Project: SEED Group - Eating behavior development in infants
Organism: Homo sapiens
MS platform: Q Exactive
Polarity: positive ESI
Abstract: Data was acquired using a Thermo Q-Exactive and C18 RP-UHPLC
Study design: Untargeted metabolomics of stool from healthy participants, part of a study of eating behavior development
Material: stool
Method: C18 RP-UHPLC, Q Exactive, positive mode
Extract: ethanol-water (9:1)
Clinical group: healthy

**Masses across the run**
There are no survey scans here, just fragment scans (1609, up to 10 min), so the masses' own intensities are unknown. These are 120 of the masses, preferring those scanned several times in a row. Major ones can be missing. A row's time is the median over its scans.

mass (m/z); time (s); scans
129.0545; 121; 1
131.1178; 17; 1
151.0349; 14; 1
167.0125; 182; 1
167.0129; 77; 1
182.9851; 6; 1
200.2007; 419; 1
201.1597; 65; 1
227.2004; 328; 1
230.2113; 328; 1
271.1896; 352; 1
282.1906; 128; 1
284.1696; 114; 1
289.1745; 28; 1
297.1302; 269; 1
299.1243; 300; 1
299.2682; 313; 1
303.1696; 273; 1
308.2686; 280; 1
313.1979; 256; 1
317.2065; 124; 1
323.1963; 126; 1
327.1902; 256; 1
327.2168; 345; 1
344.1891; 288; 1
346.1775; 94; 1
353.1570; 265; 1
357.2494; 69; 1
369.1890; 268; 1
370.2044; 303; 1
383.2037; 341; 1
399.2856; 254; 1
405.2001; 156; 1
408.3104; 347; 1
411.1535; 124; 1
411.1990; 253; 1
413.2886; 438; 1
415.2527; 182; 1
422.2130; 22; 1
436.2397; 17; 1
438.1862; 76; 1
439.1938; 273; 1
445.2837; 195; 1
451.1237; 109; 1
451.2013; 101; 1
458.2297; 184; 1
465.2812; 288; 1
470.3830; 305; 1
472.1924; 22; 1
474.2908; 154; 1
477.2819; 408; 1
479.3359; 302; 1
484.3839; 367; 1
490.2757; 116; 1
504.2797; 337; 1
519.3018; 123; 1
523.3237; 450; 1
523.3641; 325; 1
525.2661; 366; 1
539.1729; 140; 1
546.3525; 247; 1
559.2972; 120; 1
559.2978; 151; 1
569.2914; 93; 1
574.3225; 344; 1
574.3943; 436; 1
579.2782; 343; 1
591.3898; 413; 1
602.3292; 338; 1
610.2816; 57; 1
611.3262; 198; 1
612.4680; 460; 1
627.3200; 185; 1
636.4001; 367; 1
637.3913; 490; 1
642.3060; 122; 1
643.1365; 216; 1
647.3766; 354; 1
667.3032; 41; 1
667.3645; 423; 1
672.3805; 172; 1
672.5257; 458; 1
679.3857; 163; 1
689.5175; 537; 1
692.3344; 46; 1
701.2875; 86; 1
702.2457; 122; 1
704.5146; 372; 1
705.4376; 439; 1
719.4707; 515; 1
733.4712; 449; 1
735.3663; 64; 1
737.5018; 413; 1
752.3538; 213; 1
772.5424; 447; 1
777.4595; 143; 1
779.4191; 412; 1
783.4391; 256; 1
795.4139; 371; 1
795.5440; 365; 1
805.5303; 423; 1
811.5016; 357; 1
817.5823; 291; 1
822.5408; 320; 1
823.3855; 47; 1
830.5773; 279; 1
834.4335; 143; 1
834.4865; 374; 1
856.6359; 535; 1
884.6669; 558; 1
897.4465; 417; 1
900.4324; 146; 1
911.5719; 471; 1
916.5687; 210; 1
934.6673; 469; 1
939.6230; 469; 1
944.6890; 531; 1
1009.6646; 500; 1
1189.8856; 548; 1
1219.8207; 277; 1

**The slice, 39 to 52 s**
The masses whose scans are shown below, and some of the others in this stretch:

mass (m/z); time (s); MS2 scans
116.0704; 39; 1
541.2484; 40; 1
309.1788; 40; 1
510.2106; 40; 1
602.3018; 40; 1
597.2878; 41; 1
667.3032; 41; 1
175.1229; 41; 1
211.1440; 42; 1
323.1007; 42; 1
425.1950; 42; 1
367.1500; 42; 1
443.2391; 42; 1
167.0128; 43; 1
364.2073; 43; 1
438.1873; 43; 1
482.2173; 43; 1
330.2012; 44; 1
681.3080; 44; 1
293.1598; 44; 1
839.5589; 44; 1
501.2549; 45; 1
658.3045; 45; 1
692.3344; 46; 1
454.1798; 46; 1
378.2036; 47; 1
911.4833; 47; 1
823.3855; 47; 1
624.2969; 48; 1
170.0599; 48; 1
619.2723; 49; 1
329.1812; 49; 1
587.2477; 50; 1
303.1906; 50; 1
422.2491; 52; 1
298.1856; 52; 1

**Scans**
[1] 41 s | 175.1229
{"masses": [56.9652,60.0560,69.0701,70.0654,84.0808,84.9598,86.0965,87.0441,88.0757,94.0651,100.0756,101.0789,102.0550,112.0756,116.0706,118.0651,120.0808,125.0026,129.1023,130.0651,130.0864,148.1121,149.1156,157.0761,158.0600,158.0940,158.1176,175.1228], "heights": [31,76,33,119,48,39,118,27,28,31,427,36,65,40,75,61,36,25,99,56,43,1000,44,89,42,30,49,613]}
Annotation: Ion formula C11H15N2+; adduct and structure open. A better scan would help confirm this. (p = 0.91).
Fragment ions: 70.0654 C4H8N+; 84.0808 C5H10N+ (C6H5N lost); 86.0965 C5H12N+ (C6H3N lost); 118.0651 C8H8N+ (C3H7N lost); 130.0651 C9H8N+ (C2H7N lost); 148.1121 C10H14N+ (HCN lost); 175.1228 precursor

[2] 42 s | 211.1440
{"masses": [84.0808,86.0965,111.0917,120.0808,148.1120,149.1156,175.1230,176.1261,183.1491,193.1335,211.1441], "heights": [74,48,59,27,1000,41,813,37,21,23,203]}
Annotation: Ion formula C11H19N2O2+; adduct and structure open. (p = 0.99).
Fragment ions: 84.0808 C5H10N+; 86.0965 C5H12N+; 111.0917 C6H11N2+; 148.1120 C10H14N+ (CH5NO2 lost); 175.1230 C11H15N2+ (2 H2O lost); 211.1441 precursor

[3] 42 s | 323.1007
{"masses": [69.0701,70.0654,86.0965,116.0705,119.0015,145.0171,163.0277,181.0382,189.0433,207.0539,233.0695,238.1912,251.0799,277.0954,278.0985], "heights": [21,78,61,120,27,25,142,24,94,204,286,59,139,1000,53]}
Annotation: Likely metal adduct ion. (p = 0.51)

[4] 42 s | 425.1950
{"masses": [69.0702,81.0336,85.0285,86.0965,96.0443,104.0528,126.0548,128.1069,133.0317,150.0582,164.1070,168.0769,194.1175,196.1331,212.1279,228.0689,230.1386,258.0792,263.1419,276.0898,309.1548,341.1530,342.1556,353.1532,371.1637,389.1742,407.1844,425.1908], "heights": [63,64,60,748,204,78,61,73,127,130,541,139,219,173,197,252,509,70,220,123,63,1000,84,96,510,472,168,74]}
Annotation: Tentative composition C17H33N2O8S+. (p = 0.57).
Fragment ions: 69.0702 C5H9+; 81.0336 C5H5O+; 85.0285 C4H5O2+; 86.0965 C5H12N+; 96.0443 C5H6NO+; 104.0528 C4H10NS+; 126.0548 C6H8NO2+; 128.1069 C7H14NO+; 133.0317 C5H9O2S+; 150.0582 C5H12NO2S+; 164.1070 C10H14NO+; 194.1175 C11H16NO2+; 196.1331 C11H18NO2+; 212.1279 C11H18NO3+; 228.0689 C10H14NO3S+; 230.1386 C11H20NO4+; 263.1419 C11H23N2O3S+; 276.0898 C11H18NO5S+; 309.1548 C13H25O8+; 341.1530 C16H25N2O4S+; 353.1532 C17H25N2O4S+; 371.1637 C17H27N2O5S+ (3 H2O lost); 389.1742 C17H29N2O6S+ (2 H2O lost); 407.1844 C17H31N2O7S+ (H2O lost); 425.1908 precursor

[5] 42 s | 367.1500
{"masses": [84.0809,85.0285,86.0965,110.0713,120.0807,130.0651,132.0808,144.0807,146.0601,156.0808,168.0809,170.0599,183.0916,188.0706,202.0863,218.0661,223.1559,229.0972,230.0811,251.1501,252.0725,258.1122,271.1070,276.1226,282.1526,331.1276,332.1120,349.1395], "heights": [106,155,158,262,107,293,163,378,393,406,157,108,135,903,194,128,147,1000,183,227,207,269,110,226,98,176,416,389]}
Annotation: Formula C17H22N2O7, ion [M+H]+. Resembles 1-beta-D-Glucopyranosyl-L-tryptophan (NC(Cc1cn(C2OC(CO)C(O)C(O)C2O)c2ccccc12)C(=O)O) but not peak for peak; possibly an isomer. Compound class: Nucleosides, nucleotides, and analogues > Nucleoside and nucleotide analogues.
Fragment ions: 85.0285 C4H5O2+; 130.0651 C9H8N+; 132.0808 C9H10N+; 144.0807 C10H10N+; 146.0601 C9H8NO+; 156.0808 C11H10N+; 168.0809 C12H10N+; 170.0599 C11H8NO+; 183.0916 C12H11N2+; 188.0706 C11H10NO2+; 202.0863 C12H12NO2+; 218.0661 C8H12NO6+; 229.0972 C13H13N2O2+; 230.0811 C13H12NO3+; 258.1122 C15H16NO3+; 276.1226 C15H18NO4+ (C2H5NO3 lost); 332.1120 C17H18NO6+ (H2O + NH3 lost)

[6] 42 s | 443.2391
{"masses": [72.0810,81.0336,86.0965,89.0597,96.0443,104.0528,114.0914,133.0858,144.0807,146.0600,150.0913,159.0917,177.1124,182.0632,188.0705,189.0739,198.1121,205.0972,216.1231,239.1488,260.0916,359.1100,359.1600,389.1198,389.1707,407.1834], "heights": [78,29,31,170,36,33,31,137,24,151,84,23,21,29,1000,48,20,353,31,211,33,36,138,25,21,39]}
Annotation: Fragments with one fitting formula: 150.0913 C9H12NO+, 89.0597 C4H9O2+, 72.0810 C4H10N+. Ranked ion formulas (unconfirmed): C21H35N2O8+, score 0.26. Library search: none.

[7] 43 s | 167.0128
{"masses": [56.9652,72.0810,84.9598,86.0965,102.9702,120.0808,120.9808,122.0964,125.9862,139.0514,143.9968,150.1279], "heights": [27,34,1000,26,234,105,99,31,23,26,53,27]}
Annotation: Reads as calcium adduct ion (CaC5H7N2O2+). (p = 0.86)

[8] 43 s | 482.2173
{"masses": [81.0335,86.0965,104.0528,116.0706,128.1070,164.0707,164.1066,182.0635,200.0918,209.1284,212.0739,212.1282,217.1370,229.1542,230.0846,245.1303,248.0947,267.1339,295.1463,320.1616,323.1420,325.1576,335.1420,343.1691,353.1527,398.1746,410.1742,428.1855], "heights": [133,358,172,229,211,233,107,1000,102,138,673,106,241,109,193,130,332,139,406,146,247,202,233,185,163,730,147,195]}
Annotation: Precursor loses 3 H2O to 428.1855. Fragments with one fitting formula: 128.1070 C7H14NO+, 116.0706 C5H10NO2+, 86.0965 C5H12N+, 81.0335 C5H5O+. Ranked ion formulas (unconfirmed): C19H36N3O9S+, score 0.09. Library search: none.

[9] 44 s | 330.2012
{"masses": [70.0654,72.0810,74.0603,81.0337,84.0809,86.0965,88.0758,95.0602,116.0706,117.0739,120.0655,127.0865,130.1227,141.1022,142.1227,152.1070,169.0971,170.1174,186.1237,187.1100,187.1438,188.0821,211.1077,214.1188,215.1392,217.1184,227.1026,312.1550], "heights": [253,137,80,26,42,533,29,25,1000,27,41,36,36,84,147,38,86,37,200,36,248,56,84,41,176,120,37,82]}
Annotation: Tentative composition C15H28N3O5+. A better scan would help confirm this. (p = 0.73).
Ranked candidates for C15H27N3O5 [M+H]+: Thr-Ile-Pro, CCC(C)C(NC(=O)C(N)C(C)O)C(=O)N1CCCC1C(=O)O 0.11; other 0.89
Fragment ions: 70.0654 C4H8N+; 72.0810 C4H10N+; 74.0603 C3H8NO+; 84.0809 C5H10N+; 86.0965 C5H12N+; 116.0706 C5H10NO2+; 120.0655 C4H10NO3+; 141.1022 C7H13N2O+; 142.1227 C8H16NO+; 169.0971 C8H13N2O2+; 186.1237 C8H16N3O2+; 187.1438 C9H19N2O2+; 211.1077 C10H15N2O3+; 214.1188 C9H16N3O3+; 215.1392 C10H19N2O3+; 217.1184 C9H17N2O4+

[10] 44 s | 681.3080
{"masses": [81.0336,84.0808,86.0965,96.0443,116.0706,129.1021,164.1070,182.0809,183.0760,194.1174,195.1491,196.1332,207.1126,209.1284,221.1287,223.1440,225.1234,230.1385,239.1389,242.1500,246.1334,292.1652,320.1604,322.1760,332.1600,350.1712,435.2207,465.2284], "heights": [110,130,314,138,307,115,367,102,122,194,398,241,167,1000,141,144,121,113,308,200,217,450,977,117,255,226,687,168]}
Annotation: Fragments with one fitting formula: 164.1070 C10H14NO+, 129.1021 C6H13N2O+, 116.0706 C5H10NO2+, 96.0443 C5H6NO+, 86.0965 C5H12N+, 84.0808 C5H10N+, 81.0336 C5H5O+. No confident formula. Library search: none.

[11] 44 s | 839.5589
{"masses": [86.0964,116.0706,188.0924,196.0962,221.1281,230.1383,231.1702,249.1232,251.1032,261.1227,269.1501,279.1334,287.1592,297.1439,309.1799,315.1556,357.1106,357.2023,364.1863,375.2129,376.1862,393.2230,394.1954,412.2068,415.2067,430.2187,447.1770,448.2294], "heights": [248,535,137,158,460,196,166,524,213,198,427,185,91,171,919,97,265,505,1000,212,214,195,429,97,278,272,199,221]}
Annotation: Fragments with one fitting formula: 116.0706 C5H10NO2+, 86.0964 C5H12N+. No confident formula. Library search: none.

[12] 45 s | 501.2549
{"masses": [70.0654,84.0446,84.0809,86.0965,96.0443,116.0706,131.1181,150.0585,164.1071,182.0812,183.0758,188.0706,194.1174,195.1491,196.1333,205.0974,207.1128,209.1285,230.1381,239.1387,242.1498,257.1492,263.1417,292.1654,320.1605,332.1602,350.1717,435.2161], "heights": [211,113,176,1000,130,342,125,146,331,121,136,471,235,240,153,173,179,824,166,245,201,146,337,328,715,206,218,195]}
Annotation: Fragments with one fitting formula: 164.1071 C10H14NO+, 131.1181 C6H15N2O+, 116.0706 C5H10NO2+, 96.0443 C5H6NO+, 86.0965 C5H12N+, 84.0809 C5H10N+, 84.0446 C4H6NO+, 70.0654 C4H8N+. Ranked ion formulas (unconfirmed): C22H37N4O9+, score 0.14. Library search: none.

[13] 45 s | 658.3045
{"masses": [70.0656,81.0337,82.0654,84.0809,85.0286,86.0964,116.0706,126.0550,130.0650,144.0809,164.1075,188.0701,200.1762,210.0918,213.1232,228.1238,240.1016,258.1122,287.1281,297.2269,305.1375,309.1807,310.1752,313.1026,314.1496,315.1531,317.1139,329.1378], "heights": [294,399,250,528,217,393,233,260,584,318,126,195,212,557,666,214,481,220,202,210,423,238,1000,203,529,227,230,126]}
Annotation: Fragments with one fitting formula: 164.1075 C10H14NO+, 144.0809 C10H10N+, 130.0650 C9H8N+, 126.0550 C6H8NO2+, 116.0706 C5H10NO2+, 86.0964 C5H12N+, 85.0286 C4H5O2+, 84.0809 C5H10N+, 82.0654 C5H8N+, 81.0337 C5H5O+, 70.0656 C4H8N+. No confident formula. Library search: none.

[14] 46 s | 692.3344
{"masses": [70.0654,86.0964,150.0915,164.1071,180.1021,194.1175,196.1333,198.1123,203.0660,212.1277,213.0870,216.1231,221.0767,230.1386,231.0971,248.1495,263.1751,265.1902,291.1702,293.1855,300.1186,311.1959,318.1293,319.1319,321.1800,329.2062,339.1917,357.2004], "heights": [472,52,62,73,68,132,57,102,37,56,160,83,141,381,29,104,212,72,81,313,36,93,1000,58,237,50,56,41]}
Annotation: Fragments with one fitting formula: 164.1071 C10H14NO+, 150.0915 C9H12NO+, 86.0964 C5H12N+, 70.0654 C4H8N+. No confident formula. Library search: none.

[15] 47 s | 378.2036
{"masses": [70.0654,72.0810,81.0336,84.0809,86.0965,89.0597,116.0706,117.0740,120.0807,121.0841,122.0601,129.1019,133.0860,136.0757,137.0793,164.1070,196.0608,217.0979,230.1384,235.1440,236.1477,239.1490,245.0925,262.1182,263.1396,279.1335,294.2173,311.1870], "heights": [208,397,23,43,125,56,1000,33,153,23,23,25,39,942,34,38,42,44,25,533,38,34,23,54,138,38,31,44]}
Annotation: Ion C19H28N3O5+, likely [M+H]+ of C19H27N3O5; structure open. (p = 0.97). Likely class: Carboxylic acids and derivatives.
Ranked candidates for C19H27N3O5 [M+H]+: Val-Tyr-Pro, CC(C)C(N)C(=O)NC(Cc1ccc(O)cc1)C(=O)N1CCCC1C(=O)O 0.27; Tyr-Val-Pro, CC(C)C(NC(=O)C(N)Cc1ccc(O)cc1)C(=O)N1CCCC1C(=O)O 0.20; other 0.53
Fragment ions: 70.0654 C4H8N+; 72.0810 C4H10N+; 84.0809 C5H10N+; 86.0965 C5H12N+; 116.0706 C5H10NO2+; 120.0807 C8H10N+; 136.0757 C8H10NO+; 196.0608 C9H10NO4+; 217.0979 C12H13N2O2+; 235.1440 C13H19N2O2+; 262.1182 C13H16N3O3+; 263.1396 C14H19N2O3+

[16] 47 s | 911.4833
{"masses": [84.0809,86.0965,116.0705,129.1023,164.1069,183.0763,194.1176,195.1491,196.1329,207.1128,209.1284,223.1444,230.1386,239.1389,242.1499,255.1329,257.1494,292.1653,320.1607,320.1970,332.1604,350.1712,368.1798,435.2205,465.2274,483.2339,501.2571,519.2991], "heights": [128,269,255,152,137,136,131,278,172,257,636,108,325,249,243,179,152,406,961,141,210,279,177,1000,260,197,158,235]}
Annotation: Tentative composition C40H67N10O14+. Another ion of the same compound would help confirm this. (p = 0.66).
Fragment ions: 84.0809 C5H10N+; 86.0965 C5H12N+; 116.0705 C5H10NO2+; 129.1023 C6H13N2O+; 164.1069 C10H14NO+; 183.0763 C8H11N2O3+; 194.1176 C11H16NO2+; 195.1491 C11H19N2O+; 196.1329 C11H18NO2+; 207.1128 C11H15N2O2+; 209.1284 C11H17N2O2+; 223.1444 C12H19N2O2+; 230.1386 C11H20NO4+; 239.1389 C12H19N2O3+; 242.1499 C11H20N3O3+; 257.1494 C12H21N2O4+; 292.1653 C15H22N3O3+; 320.1970 C17H26N3O3+

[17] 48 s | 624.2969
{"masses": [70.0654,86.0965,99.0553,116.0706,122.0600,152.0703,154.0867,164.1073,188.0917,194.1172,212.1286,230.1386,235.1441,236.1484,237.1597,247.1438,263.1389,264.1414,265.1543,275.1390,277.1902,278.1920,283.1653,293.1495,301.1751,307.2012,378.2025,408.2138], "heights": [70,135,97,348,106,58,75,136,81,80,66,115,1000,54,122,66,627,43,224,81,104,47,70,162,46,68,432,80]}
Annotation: Fragments with one fitting formula: 164.1073 C10H14NO+, 154.0867 C8H12NO2+, 122.0600 C7H8NO+, 116.0706 C5H10NO2+, 99.0553 C4H7N2O+, 86.0965 C5H12N+, 70.0654 C4H8N+. No confident formula. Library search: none.

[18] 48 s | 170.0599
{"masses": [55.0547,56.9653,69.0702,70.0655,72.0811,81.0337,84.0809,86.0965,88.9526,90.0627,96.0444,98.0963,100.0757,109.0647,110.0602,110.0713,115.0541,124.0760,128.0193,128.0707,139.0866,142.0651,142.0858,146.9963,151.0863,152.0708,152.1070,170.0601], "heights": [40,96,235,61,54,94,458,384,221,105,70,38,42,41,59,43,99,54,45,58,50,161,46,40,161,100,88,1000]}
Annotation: Tentative composition C11H8NO+. A better scan would help confirm this. Some main peaks are unassigned, so the spectrum may be mixed.

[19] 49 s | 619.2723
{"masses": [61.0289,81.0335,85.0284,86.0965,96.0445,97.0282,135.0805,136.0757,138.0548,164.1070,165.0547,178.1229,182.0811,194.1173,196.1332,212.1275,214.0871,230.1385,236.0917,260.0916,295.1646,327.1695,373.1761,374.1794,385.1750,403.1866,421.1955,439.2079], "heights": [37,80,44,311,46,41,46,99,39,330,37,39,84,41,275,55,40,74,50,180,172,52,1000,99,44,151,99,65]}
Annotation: Fragments with one fitting formula: 164.1070 C10H14NO+, 136.0757 C8H10NO+, 86.0965 C5H12N+, 81.0335 C5H5O+. No confident formula. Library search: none.

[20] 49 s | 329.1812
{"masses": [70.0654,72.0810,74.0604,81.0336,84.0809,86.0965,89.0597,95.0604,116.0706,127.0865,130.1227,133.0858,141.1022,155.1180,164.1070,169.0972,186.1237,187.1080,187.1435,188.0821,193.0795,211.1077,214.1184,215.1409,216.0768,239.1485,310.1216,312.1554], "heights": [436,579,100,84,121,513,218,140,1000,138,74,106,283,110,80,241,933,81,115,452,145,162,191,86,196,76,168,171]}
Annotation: Tentatively Asn-Val-Pro, CC(C)C(NC(=O)C(N)CC(N)=O)C(=O)N1CCCC1C(=O)O or a related isomer (C14H24N4O5, [M+H]+). (p = 0.51).
Ranked candidates for C14H24N4O5 [M+H]+: Asn-Val-Pro, CC(C)C(NC(=O)C(N)CC(N)=O)C(=O)N1CCCC1C(=O)O 0.41; other 0.59
Fragment ions: 70.0654 C4H8N+; 72.0810 C4H10N+; 74.0604 C3H8NO+; 81.0336 C5H5O+; 84.0809 C5H10N+; 86.0965 C5H12N+; 89.0597 C4H9O2+; 95.0604 C5H7N2+; 116.0706 C5H10NO2+; 127.0865 C6H11N2O+; 130.1227 C7H16NO+; 141.1022 C7H13N2O+; 155.1180 C8H15N2O+; 164.1070 C10H14NO+; 169.0972 C8H13N2O2+; 186.1237 C8H16N3O2+; 187.1080 C8H15N2O3+; 187.1435 C9H19N2O2+; 211.1077 C10H15N2O3+; 214.1184 C9H16N3O3+; 216.0768 C11H10N3O2+; 312.1554 C14H22N3O5+ (NH3 lost)

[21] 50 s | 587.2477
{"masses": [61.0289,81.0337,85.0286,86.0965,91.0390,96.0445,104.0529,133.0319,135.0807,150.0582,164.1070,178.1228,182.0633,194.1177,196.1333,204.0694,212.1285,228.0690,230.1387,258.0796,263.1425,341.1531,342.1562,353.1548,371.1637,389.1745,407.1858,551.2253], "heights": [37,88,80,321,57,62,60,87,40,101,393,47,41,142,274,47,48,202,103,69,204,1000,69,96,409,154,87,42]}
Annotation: Precursor loses C12H20O10 to 263.1425. Fragments with one fitting formula: 164.1070 C10H14NO+, 96.0445 C5H6NO+, 91.0390 C3H7O3+, 86.0965 C5H12N+, 85.0286 C4H5O2+, 81.0337 C5H5O+. No confident formula. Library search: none.

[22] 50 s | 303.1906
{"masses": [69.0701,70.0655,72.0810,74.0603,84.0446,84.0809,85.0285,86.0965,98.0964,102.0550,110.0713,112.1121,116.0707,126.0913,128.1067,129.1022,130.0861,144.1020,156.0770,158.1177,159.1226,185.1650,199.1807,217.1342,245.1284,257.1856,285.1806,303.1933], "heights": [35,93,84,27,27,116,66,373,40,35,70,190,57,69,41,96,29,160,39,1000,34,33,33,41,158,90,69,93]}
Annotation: Ion C14H27N2O5+, likely [M+H]+ of C14H26N2O5; structure open. A better scan would help confirm this. (p = 0.74).
Fragment ions: 70.0655 C4H8N+; 72.0810 C4H10N+; 84.0809 C5H10N+; 85.0285 C4H5O2+; 86.0965 C5H12N+; 98.0964 C6H12N+; 112.1121 C7H14N+; 116.0707 C5H10NO2+; 126.0913 C7H12NO+; 128.1067 C7H14NO+; 129.1022 C6H13N2O+; 144.1020 C7H14NO2+; 158.1177 C8H16NO2+; 217.1342 C13H17N2O+; 257.1856 C13H25N2O3+ (CH2O2 lost); 285.1806 C14H25N2O4+ (H2O lost); 303.1933 precursor

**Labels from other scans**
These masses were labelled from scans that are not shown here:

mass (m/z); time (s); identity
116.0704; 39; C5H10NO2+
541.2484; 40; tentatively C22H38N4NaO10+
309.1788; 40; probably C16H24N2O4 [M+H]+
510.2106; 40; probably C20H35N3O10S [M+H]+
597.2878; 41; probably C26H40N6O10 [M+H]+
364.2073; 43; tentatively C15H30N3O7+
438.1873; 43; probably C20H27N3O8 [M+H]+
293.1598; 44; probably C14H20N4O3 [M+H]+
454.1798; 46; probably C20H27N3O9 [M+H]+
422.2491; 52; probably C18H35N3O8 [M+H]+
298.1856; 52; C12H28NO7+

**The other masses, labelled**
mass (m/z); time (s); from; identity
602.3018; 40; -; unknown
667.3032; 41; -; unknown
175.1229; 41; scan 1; probably C11H15N2+
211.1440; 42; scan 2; C11H19N2O2+
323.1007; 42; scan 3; probably a metal adduct ion
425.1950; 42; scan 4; tentatively C17H33N2O8S+
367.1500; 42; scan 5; tentatively 1-beta-D-Glucopyranosyl-L-tryptophan or an isomer, C17H22N2O7 [M+H]+
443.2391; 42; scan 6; unknown
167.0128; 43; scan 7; probably a calcium adduct ion
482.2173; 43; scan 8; unknown
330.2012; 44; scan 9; tentatively C15H28N3O5+
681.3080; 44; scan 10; unknown
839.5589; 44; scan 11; unknown
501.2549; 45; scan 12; unknown
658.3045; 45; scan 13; unknown
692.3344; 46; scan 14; unknown
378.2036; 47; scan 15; probably C19H27N3O5 [M+H]+
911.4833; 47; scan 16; tentatively C40H67N10O14+
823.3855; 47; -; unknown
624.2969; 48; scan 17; unknown
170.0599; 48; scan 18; tentatively C11H8NO+ (the spectrum may be mixed)
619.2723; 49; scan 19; unknown
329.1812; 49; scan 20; tentatively Asn-Val-Pro or an isomer, C14H24N4O5 [M+H]+
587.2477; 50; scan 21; unknown
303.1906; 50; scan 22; probably C14H26N2O5 [M+H]+